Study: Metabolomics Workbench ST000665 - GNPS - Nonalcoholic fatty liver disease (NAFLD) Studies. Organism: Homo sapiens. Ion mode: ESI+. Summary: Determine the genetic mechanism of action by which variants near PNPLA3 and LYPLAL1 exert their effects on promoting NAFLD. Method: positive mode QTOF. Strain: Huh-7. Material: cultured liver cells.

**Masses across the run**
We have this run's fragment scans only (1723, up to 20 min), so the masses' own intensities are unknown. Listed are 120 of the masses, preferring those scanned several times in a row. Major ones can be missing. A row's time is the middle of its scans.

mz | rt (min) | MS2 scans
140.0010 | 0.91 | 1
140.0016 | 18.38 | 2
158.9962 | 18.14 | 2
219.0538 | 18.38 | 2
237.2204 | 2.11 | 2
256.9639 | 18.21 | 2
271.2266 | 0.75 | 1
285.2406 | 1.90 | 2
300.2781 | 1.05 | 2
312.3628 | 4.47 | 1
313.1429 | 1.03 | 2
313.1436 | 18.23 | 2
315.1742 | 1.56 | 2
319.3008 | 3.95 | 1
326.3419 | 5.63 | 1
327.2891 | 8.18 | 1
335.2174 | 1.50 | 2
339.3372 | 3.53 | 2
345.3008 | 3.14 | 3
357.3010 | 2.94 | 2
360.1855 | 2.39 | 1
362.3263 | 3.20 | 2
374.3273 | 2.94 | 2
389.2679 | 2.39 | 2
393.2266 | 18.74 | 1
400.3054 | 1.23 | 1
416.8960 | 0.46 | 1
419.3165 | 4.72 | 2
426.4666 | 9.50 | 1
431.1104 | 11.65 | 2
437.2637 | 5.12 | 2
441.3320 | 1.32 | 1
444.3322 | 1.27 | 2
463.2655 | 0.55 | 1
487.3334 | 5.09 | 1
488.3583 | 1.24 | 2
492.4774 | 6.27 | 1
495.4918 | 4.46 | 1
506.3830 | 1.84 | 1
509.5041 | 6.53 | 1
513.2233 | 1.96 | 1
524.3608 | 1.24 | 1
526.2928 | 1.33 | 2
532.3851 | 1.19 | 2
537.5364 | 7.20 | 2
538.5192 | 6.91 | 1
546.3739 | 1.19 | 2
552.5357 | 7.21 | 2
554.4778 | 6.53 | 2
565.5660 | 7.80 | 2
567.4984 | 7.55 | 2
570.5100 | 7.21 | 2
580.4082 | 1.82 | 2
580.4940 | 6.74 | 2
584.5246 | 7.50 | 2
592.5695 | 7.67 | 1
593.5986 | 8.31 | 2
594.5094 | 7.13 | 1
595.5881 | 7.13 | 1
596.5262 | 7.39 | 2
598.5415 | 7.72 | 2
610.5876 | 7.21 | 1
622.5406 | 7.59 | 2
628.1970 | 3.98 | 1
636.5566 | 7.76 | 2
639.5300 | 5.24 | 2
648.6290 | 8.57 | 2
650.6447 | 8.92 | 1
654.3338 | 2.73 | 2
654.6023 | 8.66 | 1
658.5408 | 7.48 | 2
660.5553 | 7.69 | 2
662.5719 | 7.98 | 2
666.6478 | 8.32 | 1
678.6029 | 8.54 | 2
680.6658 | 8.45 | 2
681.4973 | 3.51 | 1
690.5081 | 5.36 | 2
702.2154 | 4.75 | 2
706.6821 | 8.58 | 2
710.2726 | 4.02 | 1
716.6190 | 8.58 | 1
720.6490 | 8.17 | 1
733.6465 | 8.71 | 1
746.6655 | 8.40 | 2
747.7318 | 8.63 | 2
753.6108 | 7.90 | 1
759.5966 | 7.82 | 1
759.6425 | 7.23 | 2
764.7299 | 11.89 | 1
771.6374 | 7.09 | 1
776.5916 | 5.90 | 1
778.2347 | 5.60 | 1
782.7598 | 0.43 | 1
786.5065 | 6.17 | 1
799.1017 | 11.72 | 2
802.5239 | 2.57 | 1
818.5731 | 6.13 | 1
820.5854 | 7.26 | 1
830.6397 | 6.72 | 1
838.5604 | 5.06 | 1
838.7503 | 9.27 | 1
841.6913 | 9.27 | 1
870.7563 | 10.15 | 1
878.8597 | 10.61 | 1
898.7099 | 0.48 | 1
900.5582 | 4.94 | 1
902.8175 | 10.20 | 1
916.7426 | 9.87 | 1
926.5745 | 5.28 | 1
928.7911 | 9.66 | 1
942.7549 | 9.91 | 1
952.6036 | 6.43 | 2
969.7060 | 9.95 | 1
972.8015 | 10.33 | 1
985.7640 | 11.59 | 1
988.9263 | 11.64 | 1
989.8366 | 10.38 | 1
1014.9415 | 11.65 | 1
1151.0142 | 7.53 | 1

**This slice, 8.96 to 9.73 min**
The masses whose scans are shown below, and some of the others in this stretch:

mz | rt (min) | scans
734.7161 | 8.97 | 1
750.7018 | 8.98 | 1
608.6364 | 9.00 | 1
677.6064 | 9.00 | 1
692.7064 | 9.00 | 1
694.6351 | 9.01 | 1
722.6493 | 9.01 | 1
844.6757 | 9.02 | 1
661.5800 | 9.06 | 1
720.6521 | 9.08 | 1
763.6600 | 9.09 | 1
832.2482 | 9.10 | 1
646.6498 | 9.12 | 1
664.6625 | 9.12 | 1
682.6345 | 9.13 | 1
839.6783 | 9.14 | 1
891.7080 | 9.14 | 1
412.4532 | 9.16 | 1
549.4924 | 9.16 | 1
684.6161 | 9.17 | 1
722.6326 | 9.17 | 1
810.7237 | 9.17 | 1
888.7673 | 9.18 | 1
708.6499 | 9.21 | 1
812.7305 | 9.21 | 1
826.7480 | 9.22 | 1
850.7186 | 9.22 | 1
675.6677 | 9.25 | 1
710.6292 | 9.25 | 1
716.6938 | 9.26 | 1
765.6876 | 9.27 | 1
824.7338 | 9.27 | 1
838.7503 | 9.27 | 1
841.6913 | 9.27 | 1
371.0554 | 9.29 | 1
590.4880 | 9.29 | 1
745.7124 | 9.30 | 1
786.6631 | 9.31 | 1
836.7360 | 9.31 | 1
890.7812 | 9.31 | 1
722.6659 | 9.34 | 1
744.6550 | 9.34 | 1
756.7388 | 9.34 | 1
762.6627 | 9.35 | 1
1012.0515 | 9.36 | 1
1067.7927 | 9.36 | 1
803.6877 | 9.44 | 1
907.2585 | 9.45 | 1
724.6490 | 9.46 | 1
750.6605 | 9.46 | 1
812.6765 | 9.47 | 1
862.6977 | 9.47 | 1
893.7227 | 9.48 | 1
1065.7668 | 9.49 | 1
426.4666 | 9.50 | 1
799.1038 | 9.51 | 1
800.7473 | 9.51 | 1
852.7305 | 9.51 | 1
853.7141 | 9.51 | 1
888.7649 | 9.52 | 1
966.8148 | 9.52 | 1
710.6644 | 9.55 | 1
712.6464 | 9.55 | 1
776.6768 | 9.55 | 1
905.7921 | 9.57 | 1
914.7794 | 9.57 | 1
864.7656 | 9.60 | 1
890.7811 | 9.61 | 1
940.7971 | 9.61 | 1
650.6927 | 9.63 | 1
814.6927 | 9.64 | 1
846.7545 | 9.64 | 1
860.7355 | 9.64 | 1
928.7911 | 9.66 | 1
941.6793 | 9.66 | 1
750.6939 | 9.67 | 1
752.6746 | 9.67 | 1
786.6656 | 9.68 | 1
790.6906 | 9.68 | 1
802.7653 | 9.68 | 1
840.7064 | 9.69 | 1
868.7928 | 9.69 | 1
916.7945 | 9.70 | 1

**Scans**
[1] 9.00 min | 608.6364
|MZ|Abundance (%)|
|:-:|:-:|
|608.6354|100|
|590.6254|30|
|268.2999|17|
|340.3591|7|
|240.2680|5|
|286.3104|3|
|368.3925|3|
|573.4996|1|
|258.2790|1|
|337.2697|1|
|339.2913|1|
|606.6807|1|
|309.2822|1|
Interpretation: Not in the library, but it fragments like Cer 40:0;O2 offset by -15.9949 = -O. Ion C40H82NO2+, neutral C40H81NO2. Most simply one oxygen fewer (a deoxy form), position undetermined. The link is tentative.

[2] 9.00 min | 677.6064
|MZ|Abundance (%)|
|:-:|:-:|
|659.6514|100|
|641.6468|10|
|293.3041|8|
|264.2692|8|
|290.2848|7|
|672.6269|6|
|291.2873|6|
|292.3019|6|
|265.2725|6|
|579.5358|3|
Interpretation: Tentative composition C43H81O5+. Some main peaks are unassigned, so the spectrum may be mixed.

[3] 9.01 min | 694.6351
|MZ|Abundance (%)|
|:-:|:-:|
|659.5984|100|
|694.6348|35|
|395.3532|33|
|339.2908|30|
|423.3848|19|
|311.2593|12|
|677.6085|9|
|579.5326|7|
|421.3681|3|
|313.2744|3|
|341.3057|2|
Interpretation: [M+NH4]+ of DG 40:2, C43H80O5 (rule-based lipid annotation).

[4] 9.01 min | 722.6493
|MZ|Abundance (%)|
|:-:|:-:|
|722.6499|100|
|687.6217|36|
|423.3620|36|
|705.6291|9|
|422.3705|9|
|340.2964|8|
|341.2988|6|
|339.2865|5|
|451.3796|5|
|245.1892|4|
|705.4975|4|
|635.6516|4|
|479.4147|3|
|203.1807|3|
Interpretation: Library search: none. No confident formula.

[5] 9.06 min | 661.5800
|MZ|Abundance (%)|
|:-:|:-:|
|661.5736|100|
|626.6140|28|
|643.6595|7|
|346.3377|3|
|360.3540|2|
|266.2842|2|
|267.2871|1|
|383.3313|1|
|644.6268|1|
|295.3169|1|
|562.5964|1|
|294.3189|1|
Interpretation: Reads as inorganic or metal-containing ion.

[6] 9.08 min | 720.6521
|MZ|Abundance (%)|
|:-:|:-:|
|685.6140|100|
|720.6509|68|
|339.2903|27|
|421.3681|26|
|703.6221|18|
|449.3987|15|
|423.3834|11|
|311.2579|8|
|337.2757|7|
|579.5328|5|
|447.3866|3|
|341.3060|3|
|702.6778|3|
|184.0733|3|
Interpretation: Level 3: DG 42:3 | C45H82O5 | [M+NH4]+.

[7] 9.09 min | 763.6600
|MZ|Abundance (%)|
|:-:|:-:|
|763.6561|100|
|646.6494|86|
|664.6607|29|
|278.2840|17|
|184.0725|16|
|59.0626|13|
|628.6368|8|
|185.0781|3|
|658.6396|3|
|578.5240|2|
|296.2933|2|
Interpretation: Tentative composition C46H87N2O6+. Another ion of the same compound would help confirm this.

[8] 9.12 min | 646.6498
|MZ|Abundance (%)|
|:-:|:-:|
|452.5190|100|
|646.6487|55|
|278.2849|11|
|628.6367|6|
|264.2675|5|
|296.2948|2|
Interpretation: Ion formula C43H84NO2+; adduct and structure open.

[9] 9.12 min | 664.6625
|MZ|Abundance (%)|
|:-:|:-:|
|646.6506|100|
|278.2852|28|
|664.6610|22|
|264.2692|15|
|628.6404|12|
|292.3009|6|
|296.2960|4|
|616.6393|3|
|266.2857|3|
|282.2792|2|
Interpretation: Ion formula C43H86NO3+; adduct and structure open.

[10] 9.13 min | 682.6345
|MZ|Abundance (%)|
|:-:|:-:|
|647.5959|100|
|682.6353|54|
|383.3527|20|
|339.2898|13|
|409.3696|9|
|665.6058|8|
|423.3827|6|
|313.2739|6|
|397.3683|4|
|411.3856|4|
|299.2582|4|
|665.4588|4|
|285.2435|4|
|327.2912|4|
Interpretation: Tentative composition C42H84NO5+.

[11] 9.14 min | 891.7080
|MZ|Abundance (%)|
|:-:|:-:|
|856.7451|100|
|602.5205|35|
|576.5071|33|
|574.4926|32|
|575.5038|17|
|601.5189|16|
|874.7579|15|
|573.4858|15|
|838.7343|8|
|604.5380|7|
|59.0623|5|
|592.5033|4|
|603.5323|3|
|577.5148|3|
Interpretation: Tentative composition C55H96NaO7+. Another ion of the same compound would help confirm this.

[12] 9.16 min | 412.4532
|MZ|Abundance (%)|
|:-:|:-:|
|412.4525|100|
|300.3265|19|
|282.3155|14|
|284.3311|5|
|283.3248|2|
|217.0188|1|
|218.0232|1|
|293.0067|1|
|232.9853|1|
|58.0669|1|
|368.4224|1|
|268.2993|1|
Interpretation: Likely formula C27H58NO ([M]+, ion C27H58NO+). Likely class: Organonitrogen compounds.

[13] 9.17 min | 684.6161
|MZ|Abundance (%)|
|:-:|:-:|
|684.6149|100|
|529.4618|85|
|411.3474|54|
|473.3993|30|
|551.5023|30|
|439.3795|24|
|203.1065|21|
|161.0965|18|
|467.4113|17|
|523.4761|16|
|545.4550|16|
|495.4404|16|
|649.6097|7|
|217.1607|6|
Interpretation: Lipid: TG 38:0 (C41H78O6, [M+NH4]+). Sum composition; the individual chains are not resolved.

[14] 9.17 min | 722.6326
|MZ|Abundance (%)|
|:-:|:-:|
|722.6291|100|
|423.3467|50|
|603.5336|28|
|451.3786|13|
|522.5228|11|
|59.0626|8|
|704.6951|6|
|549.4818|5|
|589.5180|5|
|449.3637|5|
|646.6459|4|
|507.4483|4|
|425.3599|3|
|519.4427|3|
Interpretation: Tentative composition C44H84NO6+.

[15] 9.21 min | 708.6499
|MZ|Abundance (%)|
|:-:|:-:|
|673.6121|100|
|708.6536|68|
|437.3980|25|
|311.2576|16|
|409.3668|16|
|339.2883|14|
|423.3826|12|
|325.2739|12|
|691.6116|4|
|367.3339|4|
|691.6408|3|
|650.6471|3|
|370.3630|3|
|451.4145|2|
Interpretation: diacylglycerol; DG 41:2; C44H82O5; [M+NH4]+. Only the total of carbons and double bonds is known.

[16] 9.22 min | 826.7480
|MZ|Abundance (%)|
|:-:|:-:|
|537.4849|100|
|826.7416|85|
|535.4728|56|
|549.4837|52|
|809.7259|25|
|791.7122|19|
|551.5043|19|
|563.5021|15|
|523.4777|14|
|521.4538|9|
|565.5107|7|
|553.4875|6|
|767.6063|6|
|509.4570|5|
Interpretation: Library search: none. No confident formula. Losses from the precursor: NH3 to 809.7259, H2O + NH3 to 791.7122.

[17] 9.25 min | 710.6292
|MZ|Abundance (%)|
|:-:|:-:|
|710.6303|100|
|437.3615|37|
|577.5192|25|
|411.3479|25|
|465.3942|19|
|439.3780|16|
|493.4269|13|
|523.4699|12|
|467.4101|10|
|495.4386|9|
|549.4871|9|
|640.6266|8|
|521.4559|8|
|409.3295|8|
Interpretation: Ion formula C43H84NO6+; adduct and structure open. Likely class: Glycerolipids.

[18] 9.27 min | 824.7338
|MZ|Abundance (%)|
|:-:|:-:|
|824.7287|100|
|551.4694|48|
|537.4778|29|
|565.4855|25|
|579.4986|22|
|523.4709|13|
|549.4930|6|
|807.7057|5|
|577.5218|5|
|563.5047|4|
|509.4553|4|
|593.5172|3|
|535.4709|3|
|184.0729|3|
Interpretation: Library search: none. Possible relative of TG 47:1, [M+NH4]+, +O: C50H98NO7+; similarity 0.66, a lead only. No confident formula. Losses from the precursor: NH3 to 807.7057.

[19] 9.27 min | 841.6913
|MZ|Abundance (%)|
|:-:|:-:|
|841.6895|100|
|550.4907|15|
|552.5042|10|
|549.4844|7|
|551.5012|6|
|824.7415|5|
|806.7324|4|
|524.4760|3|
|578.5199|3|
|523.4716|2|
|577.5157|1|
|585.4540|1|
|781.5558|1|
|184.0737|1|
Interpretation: Tentative composition C51H94NaO7+.

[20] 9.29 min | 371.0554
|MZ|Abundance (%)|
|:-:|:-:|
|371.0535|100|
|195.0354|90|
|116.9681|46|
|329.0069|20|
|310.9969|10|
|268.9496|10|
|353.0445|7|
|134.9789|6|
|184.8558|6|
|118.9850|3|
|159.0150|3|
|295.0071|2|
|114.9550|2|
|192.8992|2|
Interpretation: Reads as metal adduct ion.

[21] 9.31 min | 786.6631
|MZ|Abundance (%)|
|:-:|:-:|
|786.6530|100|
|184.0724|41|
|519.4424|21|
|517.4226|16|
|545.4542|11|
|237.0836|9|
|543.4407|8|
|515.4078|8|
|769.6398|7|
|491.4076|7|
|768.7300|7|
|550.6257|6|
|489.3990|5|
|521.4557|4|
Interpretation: Lipid: TG 46:5 (C49H84O6, [M+NH4]+).

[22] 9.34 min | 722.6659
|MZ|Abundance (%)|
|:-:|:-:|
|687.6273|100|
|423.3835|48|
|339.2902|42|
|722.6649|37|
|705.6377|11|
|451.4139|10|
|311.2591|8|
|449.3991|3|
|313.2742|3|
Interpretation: DG 18:1_24:1, C45H84O5, [M+NH4]+; diacylglycerol by its class-specific fragments. Chain lengths come from the fragments; sn-positions and double-bond positions are open.

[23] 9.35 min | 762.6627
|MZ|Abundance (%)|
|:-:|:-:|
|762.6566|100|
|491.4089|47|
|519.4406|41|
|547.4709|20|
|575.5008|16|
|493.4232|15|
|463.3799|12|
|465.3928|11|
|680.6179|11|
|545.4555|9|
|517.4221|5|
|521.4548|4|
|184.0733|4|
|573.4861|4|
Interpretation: Ion formula C47H88NO6+; adduct and structure open.

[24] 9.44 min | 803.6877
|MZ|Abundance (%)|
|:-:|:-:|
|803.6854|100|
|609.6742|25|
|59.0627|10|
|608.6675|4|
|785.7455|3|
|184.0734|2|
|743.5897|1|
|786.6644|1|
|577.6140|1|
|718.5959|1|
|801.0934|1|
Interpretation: Tentative composition C49H91N2O6+. Another ion of the same compound would help confirm this.

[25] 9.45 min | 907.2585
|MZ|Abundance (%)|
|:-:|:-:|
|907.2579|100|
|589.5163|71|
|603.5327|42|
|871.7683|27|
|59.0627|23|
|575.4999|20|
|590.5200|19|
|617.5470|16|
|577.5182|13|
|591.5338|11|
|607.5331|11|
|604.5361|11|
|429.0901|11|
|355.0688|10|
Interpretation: Reads as siloxane background ion. A better scan would help confirm this.

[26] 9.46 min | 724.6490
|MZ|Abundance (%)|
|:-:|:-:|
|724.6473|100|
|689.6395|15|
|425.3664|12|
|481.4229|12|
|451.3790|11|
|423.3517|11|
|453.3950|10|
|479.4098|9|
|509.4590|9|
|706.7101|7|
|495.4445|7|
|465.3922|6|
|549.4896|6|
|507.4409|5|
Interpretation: Lipid: TG 41:1 (C44H82O6, [M+NH4]+). Sum composition; the individual chains are not resolved.

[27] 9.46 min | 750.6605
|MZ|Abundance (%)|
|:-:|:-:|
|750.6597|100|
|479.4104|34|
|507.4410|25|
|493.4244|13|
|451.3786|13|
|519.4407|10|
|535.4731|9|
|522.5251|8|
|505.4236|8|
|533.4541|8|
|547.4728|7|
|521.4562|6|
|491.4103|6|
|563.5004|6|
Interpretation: Ion formula C46H88NO6+; adduct and structure open. Likely class: Glycerolipids.

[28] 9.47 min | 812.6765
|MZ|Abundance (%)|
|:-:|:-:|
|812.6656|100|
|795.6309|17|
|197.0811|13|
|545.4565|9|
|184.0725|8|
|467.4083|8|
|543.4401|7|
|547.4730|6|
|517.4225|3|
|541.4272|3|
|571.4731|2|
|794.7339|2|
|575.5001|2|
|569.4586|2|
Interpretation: [M+NH4]+ of TG 48:6, C51H86O6 (rule-based lipid annotation).

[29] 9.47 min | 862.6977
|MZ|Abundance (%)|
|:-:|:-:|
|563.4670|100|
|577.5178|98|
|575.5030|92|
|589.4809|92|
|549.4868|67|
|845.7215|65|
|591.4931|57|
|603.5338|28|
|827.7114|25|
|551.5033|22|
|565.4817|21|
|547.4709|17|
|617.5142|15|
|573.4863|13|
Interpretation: Tentative composition C55H92NO6+.

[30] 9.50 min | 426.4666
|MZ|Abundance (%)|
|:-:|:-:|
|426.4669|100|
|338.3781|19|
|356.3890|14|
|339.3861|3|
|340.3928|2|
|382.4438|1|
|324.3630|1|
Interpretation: Ion formula C28H60NO+; adduct and structure open. Likely class: Organonitrogen compounds.

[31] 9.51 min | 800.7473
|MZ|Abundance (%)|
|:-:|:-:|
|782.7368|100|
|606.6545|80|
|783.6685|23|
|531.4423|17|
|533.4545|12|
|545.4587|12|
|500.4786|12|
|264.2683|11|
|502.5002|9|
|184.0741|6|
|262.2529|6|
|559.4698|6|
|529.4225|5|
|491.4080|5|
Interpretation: Likely formula C52H97NO4 ([M+H]+, ion C52H98NO4+). A better scan would help confirm this.
Chance of each structure for C52H97NO4 [M+H]+:
- CCCCCC=CCC=CCCCCCCCC(=O)OCC(NC(=O)CCCCCCCCCCCCCCC)C(O)C=CCCCCCCCCCCCCC (in silico) (0.14)
- other (0.86)

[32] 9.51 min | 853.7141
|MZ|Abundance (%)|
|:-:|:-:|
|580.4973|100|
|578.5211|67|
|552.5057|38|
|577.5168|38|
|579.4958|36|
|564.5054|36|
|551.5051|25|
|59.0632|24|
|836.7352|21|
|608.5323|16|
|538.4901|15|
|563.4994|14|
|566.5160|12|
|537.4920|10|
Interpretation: Tentative composition C54H94NO6+. What was isolated is the M+1 isotope of that ion.

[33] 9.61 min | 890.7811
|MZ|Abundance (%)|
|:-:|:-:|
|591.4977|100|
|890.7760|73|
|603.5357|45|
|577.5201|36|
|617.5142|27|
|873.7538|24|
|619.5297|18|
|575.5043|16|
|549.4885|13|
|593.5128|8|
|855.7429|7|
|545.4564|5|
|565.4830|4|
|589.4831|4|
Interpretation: Tentative composition C55H104NO7+.

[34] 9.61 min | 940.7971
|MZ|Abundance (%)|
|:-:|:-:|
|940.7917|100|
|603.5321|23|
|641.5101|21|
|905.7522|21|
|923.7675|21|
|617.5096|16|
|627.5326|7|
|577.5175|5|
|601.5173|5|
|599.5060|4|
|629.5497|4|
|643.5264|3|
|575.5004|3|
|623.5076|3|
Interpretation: Tentative composition C59H106NO7+.

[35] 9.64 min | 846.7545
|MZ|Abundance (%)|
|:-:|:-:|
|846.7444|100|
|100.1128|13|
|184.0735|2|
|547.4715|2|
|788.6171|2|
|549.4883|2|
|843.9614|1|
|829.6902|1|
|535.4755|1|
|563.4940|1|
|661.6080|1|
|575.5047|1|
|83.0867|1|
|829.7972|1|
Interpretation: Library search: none. No confident formula. Fragments with one fitting formula: 100.1128 C6H14N+, 83.0867 C6H11+.

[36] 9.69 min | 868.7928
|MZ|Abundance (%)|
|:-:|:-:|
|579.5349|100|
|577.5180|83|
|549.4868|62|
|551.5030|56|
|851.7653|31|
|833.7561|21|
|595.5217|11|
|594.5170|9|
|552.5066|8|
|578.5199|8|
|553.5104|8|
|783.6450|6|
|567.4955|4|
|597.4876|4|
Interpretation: Tentative composition C53H106NO7+.

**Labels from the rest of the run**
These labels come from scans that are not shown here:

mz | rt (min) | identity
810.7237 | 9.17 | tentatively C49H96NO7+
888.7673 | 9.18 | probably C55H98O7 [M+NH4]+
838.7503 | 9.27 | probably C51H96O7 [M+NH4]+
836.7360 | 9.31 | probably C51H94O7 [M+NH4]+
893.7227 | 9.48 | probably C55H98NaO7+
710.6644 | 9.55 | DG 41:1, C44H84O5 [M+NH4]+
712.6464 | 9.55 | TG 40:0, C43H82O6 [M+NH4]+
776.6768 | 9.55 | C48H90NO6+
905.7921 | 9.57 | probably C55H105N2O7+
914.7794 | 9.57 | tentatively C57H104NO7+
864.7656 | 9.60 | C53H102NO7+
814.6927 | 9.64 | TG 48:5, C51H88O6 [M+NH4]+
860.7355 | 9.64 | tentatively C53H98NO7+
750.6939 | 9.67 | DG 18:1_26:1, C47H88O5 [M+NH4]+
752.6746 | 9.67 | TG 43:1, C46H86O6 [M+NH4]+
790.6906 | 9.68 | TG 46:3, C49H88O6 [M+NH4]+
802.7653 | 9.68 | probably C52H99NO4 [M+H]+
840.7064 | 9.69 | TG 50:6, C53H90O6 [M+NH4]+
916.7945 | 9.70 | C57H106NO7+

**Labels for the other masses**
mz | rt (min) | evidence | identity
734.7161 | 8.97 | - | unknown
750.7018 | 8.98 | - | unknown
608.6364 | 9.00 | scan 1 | C40H82NO2+
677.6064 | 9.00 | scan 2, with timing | probably [M+H]+ of the molecule that gives 694.6351 (DG 40:2)
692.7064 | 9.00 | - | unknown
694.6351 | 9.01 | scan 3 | DG 40:2, C43H80O5 [M+NH4]+
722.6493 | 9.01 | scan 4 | unknown
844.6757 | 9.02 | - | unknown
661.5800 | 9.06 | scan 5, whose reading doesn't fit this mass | unknown
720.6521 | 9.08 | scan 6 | DG 42:3, C45H82O5 [M+NH4]+
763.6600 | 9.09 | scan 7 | tentatively C46H87N2O6+
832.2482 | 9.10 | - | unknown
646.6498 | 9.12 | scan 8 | C43H84NO2+
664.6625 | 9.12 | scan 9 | C43H86NO3+
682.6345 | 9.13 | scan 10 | tentatively C42H84NO5+
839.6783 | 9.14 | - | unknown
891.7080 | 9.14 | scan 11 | tentatively C55H96NaO7+
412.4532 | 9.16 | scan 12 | probably C27H58NO [M]+
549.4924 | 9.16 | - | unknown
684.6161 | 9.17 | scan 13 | TG 38:0, C41H78O6 [M+NH4]+
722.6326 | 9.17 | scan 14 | tentatively C44H84NO6+
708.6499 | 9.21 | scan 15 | DG 41:2, C44H82O5 [M+NH4]+
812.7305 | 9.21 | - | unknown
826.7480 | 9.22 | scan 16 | unknown
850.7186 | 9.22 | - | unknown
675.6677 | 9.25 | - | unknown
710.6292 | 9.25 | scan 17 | C43H84NO6+
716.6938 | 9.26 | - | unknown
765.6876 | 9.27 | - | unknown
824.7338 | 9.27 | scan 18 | unknown
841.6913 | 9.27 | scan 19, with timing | probably [M+Na]+ of the molecule that gives 836.7360 (C51H94O7)
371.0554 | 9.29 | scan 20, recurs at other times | probably a metal adduct ion (perhaps background, or a peak's tail)
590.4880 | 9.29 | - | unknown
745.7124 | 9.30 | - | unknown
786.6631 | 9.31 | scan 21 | TG 46:5, C49H84O6 [M+NH4]+
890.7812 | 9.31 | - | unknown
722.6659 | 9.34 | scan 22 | DG 18:1_24:1, C45H84O5 [M+NH4]+
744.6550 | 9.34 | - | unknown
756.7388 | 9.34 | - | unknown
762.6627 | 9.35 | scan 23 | C47H88NO6+
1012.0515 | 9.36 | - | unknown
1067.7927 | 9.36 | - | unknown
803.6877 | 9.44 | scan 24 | tentatively C49H91N2O6+
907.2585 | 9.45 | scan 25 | probably a siloxane background ion
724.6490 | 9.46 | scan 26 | TG 41:1, C44H82O6 [M+NH4]+
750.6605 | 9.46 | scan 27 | C46H88NO6+
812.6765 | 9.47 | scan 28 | TG 48:6, C51H86O6 [M+NH4]+
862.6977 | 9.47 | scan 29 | tentatively C55H92NO6+
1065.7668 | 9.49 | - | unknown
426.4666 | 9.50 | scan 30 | C28H60NO+
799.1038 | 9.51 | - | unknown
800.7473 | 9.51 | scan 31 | probably C52H97NO4 [M+H]+
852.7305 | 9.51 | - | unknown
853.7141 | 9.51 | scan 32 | perhaps an isotope peak of C54H94NO6+
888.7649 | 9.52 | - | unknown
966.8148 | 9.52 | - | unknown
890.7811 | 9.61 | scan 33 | tentatively C55H104NO7+
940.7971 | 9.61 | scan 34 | tentatively C59H106NO7+
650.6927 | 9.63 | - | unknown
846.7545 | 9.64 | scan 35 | unknown
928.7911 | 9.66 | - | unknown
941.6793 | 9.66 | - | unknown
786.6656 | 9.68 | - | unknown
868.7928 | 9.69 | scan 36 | tentatively C53H106NO7+

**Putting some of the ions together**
- At 9.01 min, 2 masses probably come from one molecule, DG 40:2 (C43H80O5): 694.6351 [M+NH4]+ and 677.6064 [M+H]+.
- At 9.31 min, 2 masses probably come from one molecule, C51H94O7: 836.7360 [M+NH4]+ and 841.6913 [M+Na]+.